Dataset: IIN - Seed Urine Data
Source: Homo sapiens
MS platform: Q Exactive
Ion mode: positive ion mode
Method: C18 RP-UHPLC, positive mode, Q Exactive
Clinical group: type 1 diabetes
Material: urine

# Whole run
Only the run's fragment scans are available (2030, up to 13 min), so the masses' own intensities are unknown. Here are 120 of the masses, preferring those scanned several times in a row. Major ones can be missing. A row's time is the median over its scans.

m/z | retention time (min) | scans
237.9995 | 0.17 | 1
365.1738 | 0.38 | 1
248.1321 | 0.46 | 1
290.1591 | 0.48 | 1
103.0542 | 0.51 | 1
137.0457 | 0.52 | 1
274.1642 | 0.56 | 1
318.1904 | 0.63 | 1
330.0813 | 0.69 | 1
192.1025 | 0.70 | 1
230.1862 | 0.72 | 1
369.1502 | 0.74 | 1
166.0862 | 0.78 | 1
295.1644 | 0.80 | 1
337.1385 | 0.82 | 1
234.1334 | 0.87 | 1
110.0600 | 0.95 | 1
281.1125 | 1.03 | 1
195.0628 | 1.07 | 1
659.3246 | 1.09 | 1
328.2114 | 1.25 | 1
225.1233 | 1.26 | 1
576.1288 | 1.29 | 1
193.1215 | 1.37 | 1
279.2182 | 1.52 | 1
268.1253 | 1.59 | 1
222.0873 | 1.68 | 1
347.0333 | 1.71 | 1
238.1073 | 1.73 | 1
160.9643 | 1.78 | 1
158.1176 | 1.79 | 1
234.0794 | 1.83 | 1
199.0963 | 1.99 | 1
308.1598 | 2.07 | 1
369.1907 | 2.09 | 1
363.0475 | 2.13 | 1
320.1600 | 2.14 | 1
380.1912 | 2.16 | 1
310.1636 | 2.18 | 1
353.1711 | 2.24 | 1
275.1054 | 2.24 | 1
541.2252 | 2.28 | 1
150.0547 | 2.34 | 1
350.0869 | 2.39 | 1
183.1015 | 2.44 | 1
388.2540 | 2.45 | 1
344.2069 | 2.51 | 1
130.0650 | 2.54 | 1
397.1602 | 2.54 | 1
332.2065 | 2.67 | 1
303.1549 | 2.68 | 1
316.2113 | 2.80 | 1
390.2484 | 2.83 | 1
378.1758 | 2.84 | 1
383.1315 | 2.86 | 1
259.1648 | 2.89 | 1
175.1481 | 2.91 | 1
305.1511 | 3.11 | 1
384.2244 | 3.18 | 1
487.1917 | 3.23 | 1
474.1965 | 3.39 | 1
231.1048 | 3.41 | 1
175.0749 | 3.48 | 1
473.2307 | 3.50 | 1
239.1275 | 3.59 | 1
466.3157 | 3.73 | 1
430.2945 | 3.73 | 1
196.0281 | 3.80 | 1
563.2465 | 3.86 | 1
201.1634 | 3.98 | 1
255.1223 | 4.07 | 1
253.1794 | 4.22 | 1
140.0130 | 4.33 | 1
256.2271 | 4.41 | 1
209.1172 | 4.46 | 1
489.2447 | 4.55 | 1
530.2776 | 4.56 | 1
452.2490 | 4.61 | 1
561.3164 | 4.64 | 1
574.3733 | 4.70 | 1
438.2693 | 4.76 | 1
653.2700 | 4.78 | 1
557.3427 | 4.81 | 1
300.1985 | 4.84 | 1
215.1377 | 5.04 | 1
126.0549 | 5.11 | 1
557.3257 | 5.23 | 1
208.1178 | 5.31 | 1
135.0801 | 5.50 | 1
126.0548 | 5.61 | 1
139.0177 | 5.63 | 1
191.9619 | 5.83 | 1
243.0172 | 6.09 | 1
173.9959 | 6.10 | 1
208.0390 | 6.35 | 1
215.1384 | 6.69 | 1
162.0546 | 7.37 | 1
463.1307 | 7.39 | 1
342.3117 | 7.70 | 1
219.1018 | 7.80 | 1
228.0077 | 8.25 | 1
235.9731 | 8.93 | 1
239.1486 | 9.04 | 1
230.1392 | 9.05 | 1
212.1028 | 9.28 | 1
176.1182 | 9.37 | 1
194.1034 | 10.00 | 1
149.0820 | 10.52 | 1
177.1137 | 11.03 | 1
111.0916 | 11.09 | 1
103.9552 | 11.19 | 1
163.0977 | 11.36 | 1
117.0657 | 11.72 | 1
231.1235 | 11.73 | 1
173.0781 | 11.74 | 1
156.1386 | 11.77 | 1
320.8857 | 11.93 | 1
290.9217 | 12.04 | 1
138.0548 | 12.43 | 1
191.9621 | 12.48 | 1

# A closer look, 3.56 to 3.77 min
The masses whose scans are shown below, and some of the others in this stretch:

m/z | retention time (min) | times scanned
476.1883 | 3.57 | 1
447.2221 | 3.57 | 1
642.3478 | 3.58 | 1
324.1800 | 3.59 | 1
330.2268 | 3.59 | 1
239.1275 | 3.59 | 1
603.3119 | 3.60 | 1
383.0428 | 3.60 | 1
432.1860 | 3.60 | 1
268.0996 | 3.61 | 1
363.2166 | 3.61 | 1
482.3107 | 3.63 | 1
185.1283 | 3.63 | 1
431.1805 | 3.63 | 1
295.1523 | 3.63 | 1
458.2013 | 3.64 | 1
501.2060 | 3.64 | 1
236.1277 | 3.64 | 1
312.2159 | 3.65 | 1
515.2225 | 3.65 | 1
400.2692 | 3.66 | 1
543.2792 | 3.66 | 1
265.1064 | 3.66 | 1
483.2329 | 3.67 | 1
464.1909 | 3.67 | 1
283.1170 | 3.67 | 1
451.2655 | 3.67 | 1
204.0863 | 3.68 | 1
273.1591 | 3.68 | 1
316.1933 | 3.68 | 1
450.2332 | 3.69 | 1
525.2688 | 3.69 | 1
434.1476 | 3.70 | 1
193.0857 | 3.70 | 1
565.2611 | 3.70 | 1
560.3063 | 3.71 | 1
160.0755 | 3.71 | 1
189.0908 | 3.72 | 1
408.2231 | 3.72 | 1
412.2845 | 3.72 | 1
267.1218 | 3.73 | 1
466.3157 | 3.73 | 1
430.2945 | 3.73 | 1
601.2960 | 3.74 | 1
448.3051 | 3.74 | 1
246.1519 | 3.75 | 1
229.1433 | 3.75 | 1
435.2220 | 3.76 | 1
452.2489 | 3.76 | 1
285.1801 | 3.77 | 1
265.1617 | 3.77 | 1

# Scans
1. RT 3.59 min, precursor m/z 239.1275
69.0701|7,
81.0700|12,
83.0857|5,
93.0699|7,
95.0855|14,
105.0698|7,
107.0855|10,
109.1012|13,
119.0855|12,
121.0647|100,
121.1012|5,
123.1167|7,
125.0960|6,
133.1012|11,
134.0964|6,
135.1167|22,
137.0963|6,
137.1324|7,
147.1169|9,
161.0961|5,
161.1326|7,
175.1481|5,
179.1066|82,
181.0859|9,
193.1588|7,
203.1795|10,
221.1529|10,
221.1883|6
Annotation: Likely formula C13H18O4 ([M+H]+, ion C13H19O4+). Estimated probability 0.79.
Assigned peaks:
  181.0859: C10H13O3+ (loss of C3H6O)
  179.1066: C11H15O2+ (loss of C2H4O2)
  161.1326: C12H17+ (loss of CH2O4)
  161.0961: C11H13O+ (loss of C2H6O3)
  147.1169: C11H15+ (loss of C2H4O4)
  137.1324: C10H17+ (loss of C3H2O4)
  137.0963: C9H13O+ (loss of C4H6O3)
  135.1167: C10H15+ (loss of C3H4O4)
  133.1012: C10H13+ (loss of C3H6O4)
  125.0960: C8H13O+ (loss of C5H6O3)
  123.1167: C9H15+ (loss of C4H4O4)
  121.1012: C9H13+ (loss of C4H6O4)
  121.0647: C8H9O+ (loss of C5H10O3)
  119.0855: C9H11+ (loss of C4H8O4)
  109.1012: C8H13+ (loss of C5H6O4)
  107.0855: C8H11+ (loss of C5H8O4)
  105.0698: C8H9+ (loss of C5H10O4)
  95.0855: C7H11+ (loss of C6H8O4)
  93.0699: C7H9+ (loss of C6H10O4)
  83.0857: C6H11+ (loss of C7H8O4)
  81.0700: C6H9+ (loss of C7H10O4)
  69.0701: C5H9+ (loss of C8H10O4)

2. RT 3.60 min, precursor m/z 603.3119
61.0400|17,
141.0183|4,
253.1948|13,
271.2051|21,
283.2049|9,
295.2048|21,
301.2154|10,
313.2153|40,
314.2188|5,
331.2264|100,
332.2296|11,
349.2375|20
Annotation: Formula candidates: C28H47N2O12+ 0.38.

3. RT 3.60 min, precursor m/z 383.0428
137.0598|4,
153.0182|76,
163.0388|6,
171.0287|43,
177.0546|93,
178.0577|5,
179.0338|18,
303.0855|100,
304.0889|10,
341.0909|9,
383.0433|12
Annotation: Likely formula C16H14O9S ([M+H]+, ion C16H15O9S+). Estimated probability 0.99.
Assigned peaks:
  383.0433: C16H15O9S+ precursor
  303.0855: C16H15O6+ (loss of SO3)
  179.0338: C9H7O4+
  177.0546: C10H9O3+
  171.0287: C7H7O5+
  163.0388: C9H7O3+
  153.0182: C7H5O4+
  137.0598: C8H9O2+
Candidates for C16H14O9S [M+H]+, with the chance of each:
  hesperetin 3'-O-sulfate, COc1ccc(C2CC(=O)c3c(O)cc(O)cc3O2)cc1OS(=O)(=O)O 8%
  Hesperetin 5-sulfate, COc1ccc(C2CC(=O)c3c(cc(O)cc3OS(=O)(=O)O)O2)cc1O 3%
  COc1ccc(C=CC(=O)c2c(O)cc(O)cc2O)cc1OS(=O)(=O)O 3%
  none of these 86%

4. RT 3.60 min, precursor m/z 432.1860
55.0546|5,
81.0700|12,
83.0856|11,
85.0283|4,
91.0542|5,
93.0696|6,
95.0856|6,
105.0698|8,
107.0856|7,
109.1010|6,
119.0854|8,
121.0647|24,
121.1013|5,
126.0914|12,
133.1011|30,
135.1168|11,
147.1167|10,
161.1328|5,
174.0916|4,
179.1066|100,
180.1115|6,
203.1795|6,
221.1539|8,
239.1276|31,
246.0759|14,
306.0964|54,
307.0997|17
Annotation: Fragments with one fitting formula: 161.1328 C12H17+, 147.1167 C11H15+, 135.1168 C10H15+, 133.1011 C10H13+, 126.0914 C7H12NO+, 121.0647 C8H9O+, 119.0854 C9H11+, 109.1010 C8H13+, 107.0856 C8H11+, 105.0698 C8H9+, 95.0856 C7H11+, 93.0696 C7H9+, 83.0856 C6H11+, 81.0700 C6H9+, 55.0546 C4H7+.

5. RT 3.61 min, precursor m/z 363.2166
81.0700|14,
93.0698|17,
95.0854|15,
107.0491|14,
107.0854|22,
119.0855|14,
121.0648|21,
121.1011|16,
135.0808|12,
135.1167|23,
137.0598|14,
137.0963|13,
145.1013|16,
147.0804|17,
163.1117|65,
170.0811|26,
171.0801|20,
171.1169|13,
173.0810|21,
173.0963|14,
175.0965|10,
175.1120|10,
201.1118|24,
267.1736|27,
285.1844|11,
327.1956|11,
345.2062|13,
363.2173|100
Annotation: Likely formula C21H30O5 ([M+H]+, ion C21H31O5+). Estimated probability 0.92. Class: Steroids and steroid derivatives.
Assigned peaks:
  363.2173: C21H31O5+ precursor
  345.2062: C21H29O4+ (loss of H2O)
  327.1956: C21H27O3+ (loss of 2 H2O)
  285.1844: C19H25O2+ (loss of C2H6O3)
  267.1736: C19H23O+
  201.1118: C10H17O4+ (loss of C11H14O)
  175.1120: C12H15O+ (loss of C9H16O4)
  175.0965: C8H15O4+ (loss of C13H16O)
  173.0963: C12H13O+ (loss of C9H18O4)
  173.0810: C8H13O4+ (loss of C13H18O)
  171.1169: C13H15+ (loss of C8H16O5)
  171.0801: C12H11O+ (loss of C9H20O4)
  163.1117: C11H15O+
  147.0804: C10H11O+
  145.1013: C11H13+
  137.0963: C9H13O+
  137.0598: C8H9O2+
  135.1167: C10H15+
  135.0808: C9H11O+
  121.1011: C9H13+
  121.0648: C8H9O+
  119.0855: C9H11+
  107.0854: C8H11+
  107.0491: C7H7O+
  95.0854: C7H11+
  93.0698: C7H9+
  81.0700: C6H9+
Candidates for C21H30O5 [M+H]+, with the chance of each:
  CC12CCC(=O)C=C1CCC1C2C(=O)CC2(C)C1CCC2(O)C(O)CO 16%
  CC(=O)C1C(O)C(O)C2C3CCC4=CC(=O)CCC4(C)C3C(O)CC12C 3%
  CC12CCC(=O)C=C1CCC1C2C(=O)CC2(C)C(C(O)CO)CCC12O 3%
  none of these 78%

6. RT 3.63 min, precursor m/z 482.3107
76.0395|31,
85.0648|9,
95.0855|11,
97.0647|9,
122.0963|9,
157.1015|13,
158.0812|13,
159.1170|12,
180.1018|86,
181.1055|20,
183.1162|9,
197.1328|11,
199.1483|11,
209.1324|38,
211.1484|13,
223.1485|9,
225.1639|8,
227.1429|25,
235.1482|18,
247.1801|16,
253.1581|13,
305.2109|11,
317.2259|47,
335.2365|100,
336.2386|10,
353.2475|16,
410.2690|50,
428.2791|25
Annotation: Likely formula C26H43NO7 ([M+H]+, ion C26H44NO7+). Estimated probability 0.77. Class: Steroids and steroid derivatives.
Assigned peaks:
  428.2791: C26H38NO4+ (loss of 3 H2O)
  410.2690: C26H36NO3+
  353.2475: C24H33O2+
  335.2365: C24H31O+
  317.2259: C24H29+
  305.2109: C19H29O3+ (loss of C7H15NO4)
  253.1581: C18H21O+
  235.1482: C18H19+
  227.1429: C16H19O+
  225.1639: C17H21+
  223.1485: C17H19+
  211.1484: C16H19+
  209.1324: C16H17+
  199.1483: C15H19+
  197.1328: C15H17+
  183.1162: C14H15+
  180.1018: C10H14NO2+
  159.1170: C12H15+
  158.0812: C7H12NO3+
  157.1015: C12H13+
  122.0963: C8H12N+
  97.0647: C6H9O+
  95.0855: C7H11+
  85.0648: C5H9O+
  76.0395: C2H6NO2+

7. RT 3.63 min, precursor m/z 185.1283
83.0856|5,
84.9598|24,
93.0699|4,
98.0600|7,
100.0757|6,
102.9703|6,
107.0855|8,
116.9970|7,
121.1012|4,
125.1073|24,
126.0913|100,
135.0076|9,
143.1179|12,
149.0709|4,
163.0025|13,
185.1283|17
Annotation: Likely formula C9H16N2O2 ([M+H]+, ion C9H17N2O2+). Estimated probability 0.76.
Assigned peaks:
  185.1283: C9H17N2O2+ precursor
  143.1179: C7H15N2O+ (loss of C2H2O)
  126.0913: C7H12NO+ (loss of C2H5NO)
  125.1073: C7H13N2+ (loss of C2H4O2)
  107.0855: C8H11+ (loss of CH6N2O2)
  100.0757: C5H10NO+ (loss of C4H7NO)
  98.0600: C5H8NO+ (loss of C4H9NO)
  93.0699: C7H9+ (loss of C2H8N2O2)
  83.0856: C6H11+ (loss of C3H6N2O2)
Candidates for C9H16N2O2 [M+H]+, with the chance of each:
  N-[3-(2-oxopyrrolidin-1-yl)propyl]acetamide, CC(=O)NCCCN1CCCC1=O 46%
  none of these 54%

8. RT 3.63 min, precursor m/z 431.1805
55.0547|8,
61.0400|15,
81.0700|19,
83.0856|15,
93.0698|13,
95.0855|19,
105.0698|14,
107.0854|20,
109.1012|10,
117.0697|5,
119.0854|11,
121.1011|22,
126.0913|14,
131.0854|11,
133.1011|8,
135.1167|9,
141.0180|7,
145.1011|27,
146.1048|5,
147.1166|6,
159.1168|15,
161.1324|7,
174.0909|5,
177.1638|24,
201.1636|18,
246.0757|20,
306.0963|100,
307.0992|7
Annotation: Likely formula C22H26N2O7 ([M+H]+, ion C22H27N2O7+). Estimated probability 0.73.
Assigned peaks:
  306.0963: C15H16NO6+ (loss of C7H11NO)
  246.0757: C13H12NO4+ (loss of C9H15NO3)
  201.1636: C15H21+
  177.1638: C13H21+
  174.0909: C11H12NO+
  161.1324: C12H17+
  159.1168: C12H15+
  147.1166: C11H15+
  145.1011: C11H13+
  141.0180: C6H5O4+
  135.1167: C10H15+
  133.1011: C10H13+
  131.0854: C10H11+
  126.0913: C7H12NO+
  121.1011: C9H13+
  119.0854: C9H11+
  117.0697: C9H9+
  109.1012: C8H13+
  107.0854: C8H11+
  105.0698: C8H9+
  95.0855: C7H11+
  93.0698: C7H9+
  83.0856: C6H11+
  81.0700: C6H9+
  55.0547: C4H7+

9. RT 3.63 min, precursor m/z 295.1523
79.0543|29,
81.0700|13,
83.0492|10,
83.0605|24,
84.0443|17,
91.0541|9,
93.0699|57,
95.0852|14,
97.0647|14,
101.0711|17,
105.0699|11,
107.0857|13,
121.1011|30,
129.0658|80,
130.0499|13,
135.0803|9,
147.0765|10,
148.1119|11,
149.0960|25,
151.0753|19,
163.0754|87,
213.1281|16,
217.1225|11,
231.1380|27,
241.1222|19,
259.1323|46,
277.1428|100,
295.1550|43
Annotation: Best ion formula, uncertain: C16H23O5+. This scan alone may not settle the call. Estimated probability 0.66.
Assigned peaks:
  295.1550: C16H23O5+ precursor
  277.1428: C16H21O4+ (loss of H2O)
  259.1323: C16H19O3+ (loss of 2 H2O)
  241.1222: C16H17O2+ (loss of 3 H2O)
  231.1380: C15H19O2+ (loss of CH2O2 + H2O)
  217.1225: C14H17O2+ (loss of C2H6O3)
  213.1281: C15H17O+
  163.0754: C10H11O2+ (loss of C6H12O3)
  151.0753: C9H11O2+ (loss of C7H12O3)
  149.0960: C10H13O+ (loss of C6H10O4)
  135.0803: C9H11O+ (loss of C7H12O4)
  121.1011: C9H13+ (loss of C7H10O5)
  107.0857: C8H11+ (loss of C8H12O5)
  105.0699: C8H9+ (loss of C8H14O5)
  97.0647: C6H9O+ (loss of C10H14O4)
  95.0852: C7H11+
  93.0699: C7H9+
  91.0541: C7H7+
  83.0492: C5H7O+
  81.0700: C6H9+
  79.0543: C6H7+

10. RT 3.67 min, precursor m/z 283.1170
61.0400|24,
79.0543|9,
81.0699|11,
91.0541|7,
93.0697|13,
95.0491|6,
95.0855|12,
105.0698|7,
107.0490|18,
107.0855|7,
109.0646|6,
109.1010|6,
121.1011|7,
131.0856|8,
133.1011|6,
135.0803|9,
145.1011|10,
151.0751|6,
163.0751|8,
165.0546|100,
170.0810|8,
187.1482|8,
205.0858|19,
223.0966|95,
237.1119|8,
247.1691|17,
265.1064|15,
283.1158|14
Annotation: Likely formula C14H18O6 ([M+H]+, ion C14H19O6+). Estimated probability 0.80.
Assigned peaks:
  283.1158: C14H19O6+ precursor
  265.1064: C14H17O5+ (loss of H2O)
  237.1119: C13H17O4+ (loss of CH2O2)
  223.0966: C12H15O4+ (loss of C2H4O2)
  205.0858: C12H13O3+ (loss of C2H6O3)
  165.0546: C9H9O3+ (loss of C5H10O3)
  163.0751: C10H11O2+ (loss of C4H8O4)
  151.0751: C9H11O2+ (loss of C5H8O4)
  145.1011: C11H13+ (loss of C3H6O6)
  135.0803: C9H11O+ (loss of C5H8O5)
  133.1011: C10H13+ (loss of C4H6O6)
  131.0856: C10H11+ (loss of C4H8O6)
  121.1011: C9H13+ (loss of C5H6O6)
  109.1010: C8H13+ (loss of C6H6O6)
  109.0646: C7H9O+ (loss of C7H10O5)
  107.0855: C8H11+ (loss of C6H8O6)
  107.0490: C7H7O+ (loss of C7H12O5)
  105.0698: C8H9+ (loss of C6H10O6)
  95.0855: C7H11+ (loss of C7H8O6)
  95.0491: C6H7O+ (loss of C8H12O5)
  93.0697: C7H9+ (loss of C7H10O6)
  91.0541: C7H7+ (loss of C7H12O6)
  81.0699: C6H9+
  79.0543: C6H7+
Candidates for C14H18O6 [M+H]+, with the chance of each:
  3-carboxy-4-methyl-5-(4-oxopentyl)-2-furanpropanoic acid, CC(=O)CCCc1oc(CCC(=O)O)c(C(=O)O)c1C 11%
  none of these 89%

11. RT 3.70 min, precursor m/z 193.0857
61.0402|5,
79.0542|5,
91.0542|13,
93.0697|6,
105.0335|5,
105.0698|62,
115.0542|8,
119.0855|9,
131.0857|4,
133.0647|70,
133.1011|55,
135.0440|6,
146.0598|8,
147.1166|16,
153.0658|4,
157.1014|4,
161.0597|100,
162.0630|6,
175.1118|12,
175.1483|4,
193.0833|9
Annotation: The ion is C11H13O3+. Estimated probability 1.00.
Assigned peaks:
  161.0597: C10H9O2+ (loss of CH4O)
  135.0440: C8H7O2+ (loss of C3H6O)
  133.0647: C9H9O+ (loss of C2H4O2)
  131.0857: C10H11+ (loss of CH2O3)
  119.0855: C9H11+ (loss of C2H2O3)
  115.0542: C9H7+ (loss of C2H6O3)
  105.0698: C8H9+ (loss of C3H4O3)
  105.0335: C7H5O+ (loss of C4H8O2)
  93.0697: C7H9+ (loss of C4H4O3)
  91.0542: C7H7+ (loss of C4H6O3)
  79.0542: C6H7+ (loss of C5H6O3)

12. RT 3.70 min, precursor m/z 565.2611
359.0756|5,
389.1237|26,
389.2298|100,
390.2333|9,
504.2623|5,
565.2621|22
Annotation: Likely formula C27H42O11 ([M+Na]+, ion C27H42NaO11+). Estimated probability 0.96. Class: Steroids and steroid derivatives.
Assigned peaks:
  565.2621: C27H42NaO11+ precursor
  389.2298: C21H34NaO5+ (loss of C6H8O6)
Candidates for C27H42O11 [M+Na]+, with the chance of each:
  Cortolone-3-glucuronide, CC12CC(OC3OC(C(=O)O)C(O)C(O)C3O)CCC1CCC1C2C(=O)CC2(C)C1CCC2(O)C(O)CO 21%
  CC12CCC(O)CC1CCC1C2C(O)CC2(C)C1CCC2(O)C(=O)COC1OC(C(=O)O)C(O)C(O)C1O 11%
  CC12CCC(OC3OC(C(=O)O)C(O)C(O)C3O)CC1CCC1C2C(O)CC2(C)C1CCC2(O)C(=O)CO 8%
  CC12CC(=O)C(OC3OC(C(=O)O)C(O)C(O)C3O)CC1CCC1C2C(O)CC2(C)C1CCC2(O)CCO 5%
  none of these 55%

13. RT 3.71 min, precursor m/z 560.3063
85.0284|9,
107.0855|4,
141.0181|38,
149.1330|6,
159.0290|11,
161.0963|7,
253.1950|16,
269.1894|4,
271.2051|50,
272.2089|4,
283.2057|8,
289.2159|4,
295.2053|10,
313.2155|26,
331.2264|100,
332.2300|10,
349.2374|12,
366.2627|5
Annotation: Appears at about the same time as scan 12, and together they fit one molecule, C27H42O11, as [M+Na]+ there and [M+NH4]+ here. So this ion is probably C27H46NO11+.
Assigned peaks:
  366.2627: C21H36NO4+ (loss of C6H10O7)
  349.2374: C21H33O4+
  331.2264: C21H31O3+
  295.2053: C21H27O+
  289.2159: C19H29O2+
  283.2057: C20H27O+
  271.2051: C19H27O+
  269.1894: C19H25O+
  253.1950: C19H25+
  161.0963: C11H13O+
  159.0290: C6H7O5+
  149.1330: C11H17+
  141.0181: C6H5O4+
  107.0855: C8H11+
  85.0284: C4H5O2+
Candidates for C27H42O11 [M+NH4]+, with the chance of each:
  Cortolone-3-glucuronide, CC12CC(OC3OC(C(=O)O)C(O)C(O)C3O)CCC1CCC1C2C(=O)CC2(C)C1CCC2(O)C(O)CO 44%
  CC12CCC(OC3OC(C(=O)O)C(O)C(O)C3O)CC1CCC1C2C(=O)CC2(C)C1CCC2(O)C(O)CO 18%
  none of these 38%

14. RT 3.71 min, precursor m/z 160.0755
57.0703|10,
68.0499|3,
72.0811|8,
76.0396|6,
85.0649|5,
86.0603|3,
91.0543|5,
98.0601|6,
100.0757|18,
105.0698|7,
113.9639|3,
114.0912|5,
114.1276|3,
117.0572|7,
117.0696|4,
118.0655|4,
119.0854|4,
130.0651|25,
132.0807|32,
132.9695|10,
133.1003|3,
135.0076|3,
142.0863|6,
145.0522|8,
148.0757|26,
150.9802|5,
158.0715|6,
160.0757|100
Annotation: The ion is C10H10NO+. Estimated probability 1.00.
Assigned peaks:
  145.0522: C9H7NO+•
  132.0807: C9H10N+ (loss of CO)
  130.0651: C9H8N+ (loss of CH2O)
  118.0655: C8H8N+ (loss of C2H2O)
  117.0696: C9H9+ (loss of HNCO)
  117.0572: C8H7N+•
  105.0698: C8H9+ (loss of C2HNO)
  91.0543: C7H7+ (loss of C3H3NO)
  68.0499: C4H6N+ (loss of C6H4O)

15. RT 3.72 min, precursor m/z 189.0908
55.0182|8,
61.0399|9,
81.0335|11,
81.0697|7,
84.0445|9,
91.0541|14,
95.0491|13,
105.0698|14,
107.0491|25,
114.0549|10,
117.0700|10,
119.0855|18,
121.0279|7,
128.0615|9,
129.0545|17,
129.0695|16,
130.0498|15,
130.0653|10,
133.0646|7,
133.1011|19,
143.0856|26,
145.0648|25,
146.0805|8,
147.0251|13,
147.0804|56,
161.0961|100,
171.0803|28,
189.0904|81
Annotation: The ion is C12H13O2+. Estimated probability 1.00.
Assigned peaks:
  189.0904: C12H13O2+ precursor
  171.0803: C12H11O+ (loss of H2O)
  161.0961: C11H13O+ (loss of CO)
  147.0804: C10H11O+ (loss of C2H2O)
  145.0648: C10H9O+ (loss of C2H4O)
  143.0856: C11H11+ (loss of CH2O2)
  133.1011: C10H13+ (loss of C2O2)
  133.0646: C9H9O+ (loss of C3H4O)
  129.0695: C10H9+ (loss of C2H4O2)
  121.0279: C7H5O2+ (loss of C5H8)
  119.0855: C9H11+ (loss of C3H2O2)
  117.0700: C9H9+ (loss of C3H4O2)
  107.0491: C7H7O+ (loss of C5H6O)
  105.0698: C8H9+ (loss of C4H4O2)
  95.0491: C6H7O+ (loss of C6H6O)
  91.0541: C7H7+ (loss of C5H6O2)
  81.0697: C6H9+ (loss of C6H4O2)
  81.0335: C5H5O+ (loss of C7H8O)
  55.0182: C3H3O+ (loss of C9H10O)

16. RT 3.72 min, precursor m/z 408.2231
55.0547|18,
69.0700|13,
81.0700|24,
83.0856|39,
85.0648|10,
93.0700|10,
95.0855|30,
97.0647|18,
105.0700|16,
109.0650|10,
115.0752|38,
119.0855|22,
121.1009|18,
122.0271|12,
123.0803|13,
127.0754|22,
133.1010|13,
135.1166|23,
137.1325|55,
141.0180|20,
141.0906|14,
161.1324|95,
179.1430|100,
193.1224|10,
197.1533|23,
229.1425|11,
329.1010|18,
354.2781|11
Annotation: Likely formula C18H30O9 ([M+NH4]+, ion C18H34NO9+). Estimated probability 0.92.
Assigned peaks:
  229.1425: C12H21O4+ (loss of C6H13NO5)
  197.1533: C12H21O2+
  193.1224: C12H17O2+
  179.1430: C12H19O+
  161.1324: C12H17+
  141.0906: C8H13O2+
  141.0180: C6H5O4+
  137.1325: C10H17+
  135.1166: C10H15+
  133.1010: C10H13+
  127.0754: C7H11O2+
  123.0803: C8H11O+
  121.1009: C9H13+
  119.0855: C9H11+
  115.0752: C6H11O2+
  109.0650: C7H9O+
  105.0700: C8H9+
  97.0647: C6H9O+
  95.0855: C7H11+
  93.0700: C7H9+
  85.0648: C5H9O+
  83.0856: C6H11+
  81.0700: C6H9+
  69.0700: C5H9+
  55.0547: C4H7+

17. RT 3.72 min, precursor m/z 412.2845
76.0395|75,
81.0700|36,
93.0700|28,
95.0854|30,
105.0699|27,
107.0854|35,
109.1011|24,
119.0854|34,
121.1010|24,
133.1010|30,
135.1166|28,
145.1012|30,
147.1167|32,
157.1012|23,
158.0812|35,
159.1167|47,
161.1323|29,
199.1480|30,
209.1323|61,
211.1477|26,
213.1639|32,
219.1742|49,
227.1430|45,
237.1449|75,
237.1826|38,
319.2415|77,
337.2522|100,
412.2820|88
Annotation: Neutral losses: C2H5NO2 to 337.2522. Fragments with one fitting formula: 161.1323 C12H17+, 159.1167 C12H15+, 158.0812 C7H12NO3+, 157.1012 C12H13+, 147.1167 C11H15+, 145.1012 C11H13+, 135.1166 C10H15+, 133.1010 C10H13+, 121.1010 C9H13+, 119.0854 C9H11+, 109.1011 C8H13+, 107.0854 C8H11+, 105.0699 C8H9+, 95.0854 C7H11+, 93.0700 C7H9+, 81.0700 C6H9+, 76.0395 C2H6NO2+.

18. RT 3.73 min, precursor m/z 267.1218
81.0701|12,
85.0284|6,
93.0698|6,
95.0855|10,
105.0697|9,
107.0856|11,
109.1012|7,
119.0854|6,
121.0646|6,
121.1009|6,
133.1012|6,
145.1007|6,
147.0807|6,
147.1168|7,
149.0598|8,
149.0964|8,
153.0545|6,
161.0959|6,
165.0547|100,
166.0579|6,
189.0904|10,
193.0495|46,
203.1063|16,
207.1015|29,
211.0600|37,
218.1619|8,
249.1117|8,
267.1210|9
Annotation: The ion is C14H19O5+. Estimated probability 1.00.
Assigned peaks:
  267.1210: C14H19O5+ precursor
  249.1117: C14H17O4+ (loss of H2O)
  211.0600: C10H11O5+ (loss of C4H8)
  207.1015: C12H15O3+ (loss of C2H4O2)
  203.1063: C13H15O2+ (loss of CH2O2 + H2O)
  193.0495: C10H9O4+ (loss of C4H10O)
  189.0904: C12H13O2+ (loss of C2H6O3)
  165.0547: C9H9O3+ (loss of C5H10O2)
  161.0959: C11H13O+ (loss of C3H6O4)
  153.0545: C8H9O3+ (loss of C6H10O2)
  149.0964: C10H13O+ (loss of C4H6O4)
  149.0598: C9H9O2+ (loss of C5H10O3)
  147.1168: C11H15+ (loss of C3H4O5)
  147.0807: C10H11O+ (loss of C4H8O4)
  145.1007: C11H13+ (loss of C3H6O5)
  133.1012: C10H13+ (loss of C4H6O5)
  121.1009: C9H13+ (loss of C5H6O5)
  121.0646: C8H9O+ (loss of C6H10O4)
  119.0854: C9H11+ (loss of C5H8O5)
  109.1012: C8H13+ (loss of C6H6O5)
  107.0856: C8H11+ (loss of C6H8O5)
  105.0697: C8H9+ (loss of C6H10O5)
  95.0855: C7H11+ (loss of C7H8O5)
  93.0698: C7H9+ (loss of C7H10O5)
  85.0284: C4H5O2+ (loss of C10H14O3)
  81.0701: C6H9+ (loss of C8H10O5)

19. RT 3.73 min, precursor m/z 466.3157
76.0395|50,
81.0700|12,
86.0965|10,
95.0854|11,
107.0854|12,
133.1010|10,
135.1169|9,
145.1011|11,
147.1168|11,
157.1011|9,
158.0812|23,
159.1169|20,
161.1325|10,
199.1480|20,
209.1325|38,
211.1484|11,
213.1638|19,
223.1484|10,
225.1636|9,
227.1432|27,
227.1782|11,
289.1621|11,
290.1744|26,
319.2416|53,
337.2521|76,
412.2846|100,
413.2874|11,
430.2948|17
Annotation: Putatively glycocholic acid (C26H43NO6, [M+H]+): CC(CCC(O)=NCC(=O)O)C1CCC2C3C(O)CC4CC(O)CCC4(C)C3CC(O)C12C Isomers are not excluded. Compound class: Lipids and lipid-like molecules > Steroids and steroid derivatives.
Assigned peaks:
  430.2948: C26H40NO4+ (loss of 2 H2O)
  412.2846: C26H38NO3+ (loss of 3 H2O)
  337.2521: C24H33O+
  319.2416: C24H31+
  227.1432: C16H19O+
  225.1636: C17H21+
  223.1484: C17H19+
  213.1638: C16H21+
  211.1484: C16H19+
  209.1325: C16H17+
  199.1480: C15H19+
  161.1325: C12H17+
  159.1169: C12H15+
  158.0812: C7H12NO3+ (piece *C(C)CCC(O)=NCC(=O)O)
  157.1011: C12H13+
  147.1168: C11H15+
  145.1011: C11H13+
  135.1169: C10H15+
  133.1010: C10H13+
  107.0854: C8H11+
  95.0854: C7H11+
  81.0700: C6H9+
  76.0395: C2H6NO2+

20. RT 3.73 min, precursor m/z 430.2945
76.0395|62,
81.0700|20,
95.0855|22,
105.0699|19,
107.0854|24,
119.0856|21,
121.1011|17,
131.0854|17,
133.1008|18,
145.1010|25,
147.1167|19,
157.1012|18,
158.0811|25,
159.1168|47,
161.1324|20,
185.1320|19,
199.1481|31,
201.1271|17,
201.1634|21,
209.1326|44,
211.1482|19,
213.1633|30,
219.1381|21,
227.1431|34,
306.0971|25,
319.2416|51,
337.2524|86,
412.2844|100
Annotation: Appears at about the same time as scan 19, and the two masses fit one molecule, C26H43NO6, as [M+H]+ there and [M+H-2H2O]+ here. That would make the ion C26H40NO4+.
Assigned peaks:
  412.2844: C26H38NO3+ (loss of H2O)
  337.2524: C24H33O+ (loss of C2H7NO3)
  319.2416: C24H31+
  227.1431: C16H19O+
  219.1381: C14H19O2+
  213.1633: C16H21+
  211.1482: C16H19+
  209.1326: C16H17+
  201.1634: C15H21+
  201.1271: C14H17O+
  199.1481: C15H19+
  185.1320: C14H17+
  161.1324: C12H17+
  159.1168: C12H15+
  158.0811: C7H12NO3+
  157.1012: C12H13+
  147.1167: C11H15+
  145.1010: C11H13+
  133.1008: C10H13+
  131.0854: C10H11+
  121.1011: C9H13+
  119.0856: C9H11+
  107.0854: C8H11+
  105.0699: C8H9+
  95.0855: C7H11+
  81.0700: C6H9+
  76.0395: C2H6NO2+

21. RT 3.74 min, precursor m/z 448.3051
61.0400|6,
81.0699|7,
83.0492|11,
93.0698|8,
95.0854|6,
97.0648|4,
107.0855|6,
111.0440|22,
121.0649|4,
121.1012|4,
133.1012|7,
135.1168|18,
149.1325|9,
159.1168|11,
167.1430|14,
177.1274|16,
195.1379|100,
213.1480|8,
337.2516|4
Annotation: The ion is C26H42NO5+. Estimated probability 0.92.
Assigned peaks:
  337.2516: C24H33O+
  213.1480: C12H21O3+
  195.1379: C12H19O2+
  177.1274: C12H17O+
  167.1430: C11H19O+
  159.1168: C12H15+
  149.1325: C11H17+
  135.1168: C10H15+
  133.1012: C10H13+
  121.1012: C9H13+
  121.0649: C8H9O+
  111.0440: C6H7O2+
  107.0855: C8H11+
  97.0648: C6H9O+
  95.0854: C7H11+
  93.0698: C7H9+
  83.0492: C5H7O+
  81.0699: C6H9+

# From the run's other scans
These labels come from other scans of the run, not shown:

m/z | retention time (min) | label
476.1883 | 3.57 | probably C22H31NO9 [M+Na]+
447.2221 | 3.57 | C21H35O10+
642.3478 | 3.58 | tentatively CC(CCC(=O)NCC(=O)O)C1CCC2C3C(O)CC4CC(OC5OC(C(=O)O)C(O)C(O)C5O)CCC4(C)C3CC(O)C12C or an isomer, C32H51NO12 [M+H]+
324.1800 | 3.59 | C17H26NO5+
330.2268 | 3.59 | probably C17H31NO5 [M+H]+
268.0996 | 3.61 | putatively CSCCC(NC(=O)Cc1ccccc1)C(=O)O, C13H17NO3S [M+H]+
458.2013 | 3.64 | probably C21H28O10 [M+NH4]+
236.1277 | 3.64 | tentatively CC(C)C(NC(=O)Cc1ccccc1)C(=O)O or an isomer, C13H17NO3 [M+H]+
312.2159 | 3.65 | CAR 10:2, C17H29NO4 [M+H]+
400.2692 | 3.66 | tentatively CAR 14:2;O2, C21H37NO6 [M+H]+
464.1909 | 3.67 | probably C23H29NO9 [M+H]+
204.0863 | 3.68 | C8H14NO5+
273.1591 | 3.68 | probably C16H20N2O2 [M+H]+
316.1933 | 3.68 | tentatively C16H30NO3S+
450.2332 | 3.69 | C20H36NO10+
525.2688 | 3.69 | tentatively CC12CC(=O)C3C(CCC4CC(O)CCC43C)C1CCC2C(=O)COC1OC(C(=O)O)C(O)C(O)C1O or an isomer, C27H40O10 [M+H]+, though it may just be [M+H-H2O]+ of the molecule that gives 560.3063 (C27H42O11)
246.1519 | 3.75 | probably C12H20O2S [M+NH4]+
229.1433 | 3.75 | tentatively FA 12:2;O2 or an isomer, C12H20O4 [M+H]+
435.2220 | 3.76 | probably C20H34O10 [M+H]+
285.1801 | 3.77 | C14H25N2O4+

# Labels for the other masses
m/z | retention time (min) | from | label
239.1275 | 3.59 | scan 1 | probably C13H18O4 [M+H]+
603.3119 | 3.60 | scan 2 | unassigned
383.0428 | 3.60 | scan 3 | probably C16H14O9S [M+H]+
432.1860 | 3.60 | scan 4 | unassigned
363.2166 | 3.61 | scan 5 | probably C21H30O5 [M+H]+
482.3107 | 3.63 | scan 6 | probably C26H43NO7 [M+H]+
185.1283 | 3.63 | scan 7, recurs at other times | probably C9H16N2O2 [M+H]+ (perhaps background, or a peak's tail)
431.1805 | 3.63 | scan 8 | probably C22H26N2O7 [M+H]+
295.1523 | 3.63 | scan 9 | tentatively C16H23O5+
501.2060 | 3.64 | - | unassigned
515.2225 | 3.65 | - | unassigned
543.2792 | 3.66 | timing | probably [M+H]+ of the molecule that gives 560.3063 (C27H42O11)
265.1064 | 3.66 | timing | probably [M+H-H2O]+ of the molecule that gives 283.1170 (C14H18O6)
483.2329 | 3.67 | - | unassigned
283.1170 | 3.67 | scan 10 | probably C14H18O6 [M+H]+
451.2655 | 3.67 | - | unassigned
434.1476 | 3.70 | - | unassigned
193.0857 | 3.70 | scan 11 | C11H13O3+
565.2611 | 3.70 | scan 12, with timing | probably [M+Na]+ of the molecule that gives 560.3063 (C27H42O11)
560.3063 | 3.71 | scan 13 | probably C27H42O11 [M+NH4]+
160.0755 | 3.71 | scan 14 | C10H10NO+
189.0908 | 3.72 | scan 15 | C12H13O2+
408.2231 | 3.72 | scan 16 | probably C18H30O9 [M+NH4]+
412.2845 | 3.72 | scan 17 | unassigned
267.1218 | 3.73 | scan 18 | C14H19O5+
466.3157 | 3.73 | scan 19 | putatively glycocholic acid, C26H43NO6 [M+H]+
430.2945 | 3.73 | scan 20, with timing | probably [M+H-2H2O]+ of the molecule that gives 466.3157 (putatively glycocholic acid)
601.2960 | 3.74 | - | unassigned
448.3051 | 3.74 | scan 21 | C26H42NO5+
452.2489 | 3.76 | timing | probably [M+NH4]+ of the molecule that gives 435.2220 (C20H34O10)
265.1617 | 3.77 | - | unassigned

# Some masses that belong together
- At 3.67 min, 2 masses probably come from one molecule, C14H18O6: 283.1170 [M+H]+ and 265.1064 [M+H-H2O]+.
- At 3.71 min, 3 masses probably come from one molecule, C27H42O11: 560.3063 [M+NH4]+, 543.2792 [M+H]+ and 565.2611 [M+Na]+.
- At 3.73 min, 2 masses probably come from one molecule, putatively glycocholic acid (C26H43NO6): 466.3157 [M+H]+ and 430.2945 [M+H-2H2O]+.
- At 3.76 min, 2 masses probably come from one molecule, C20H34O10: 435.2220 [M+H]+ and 452.2489 [M+NH4]+.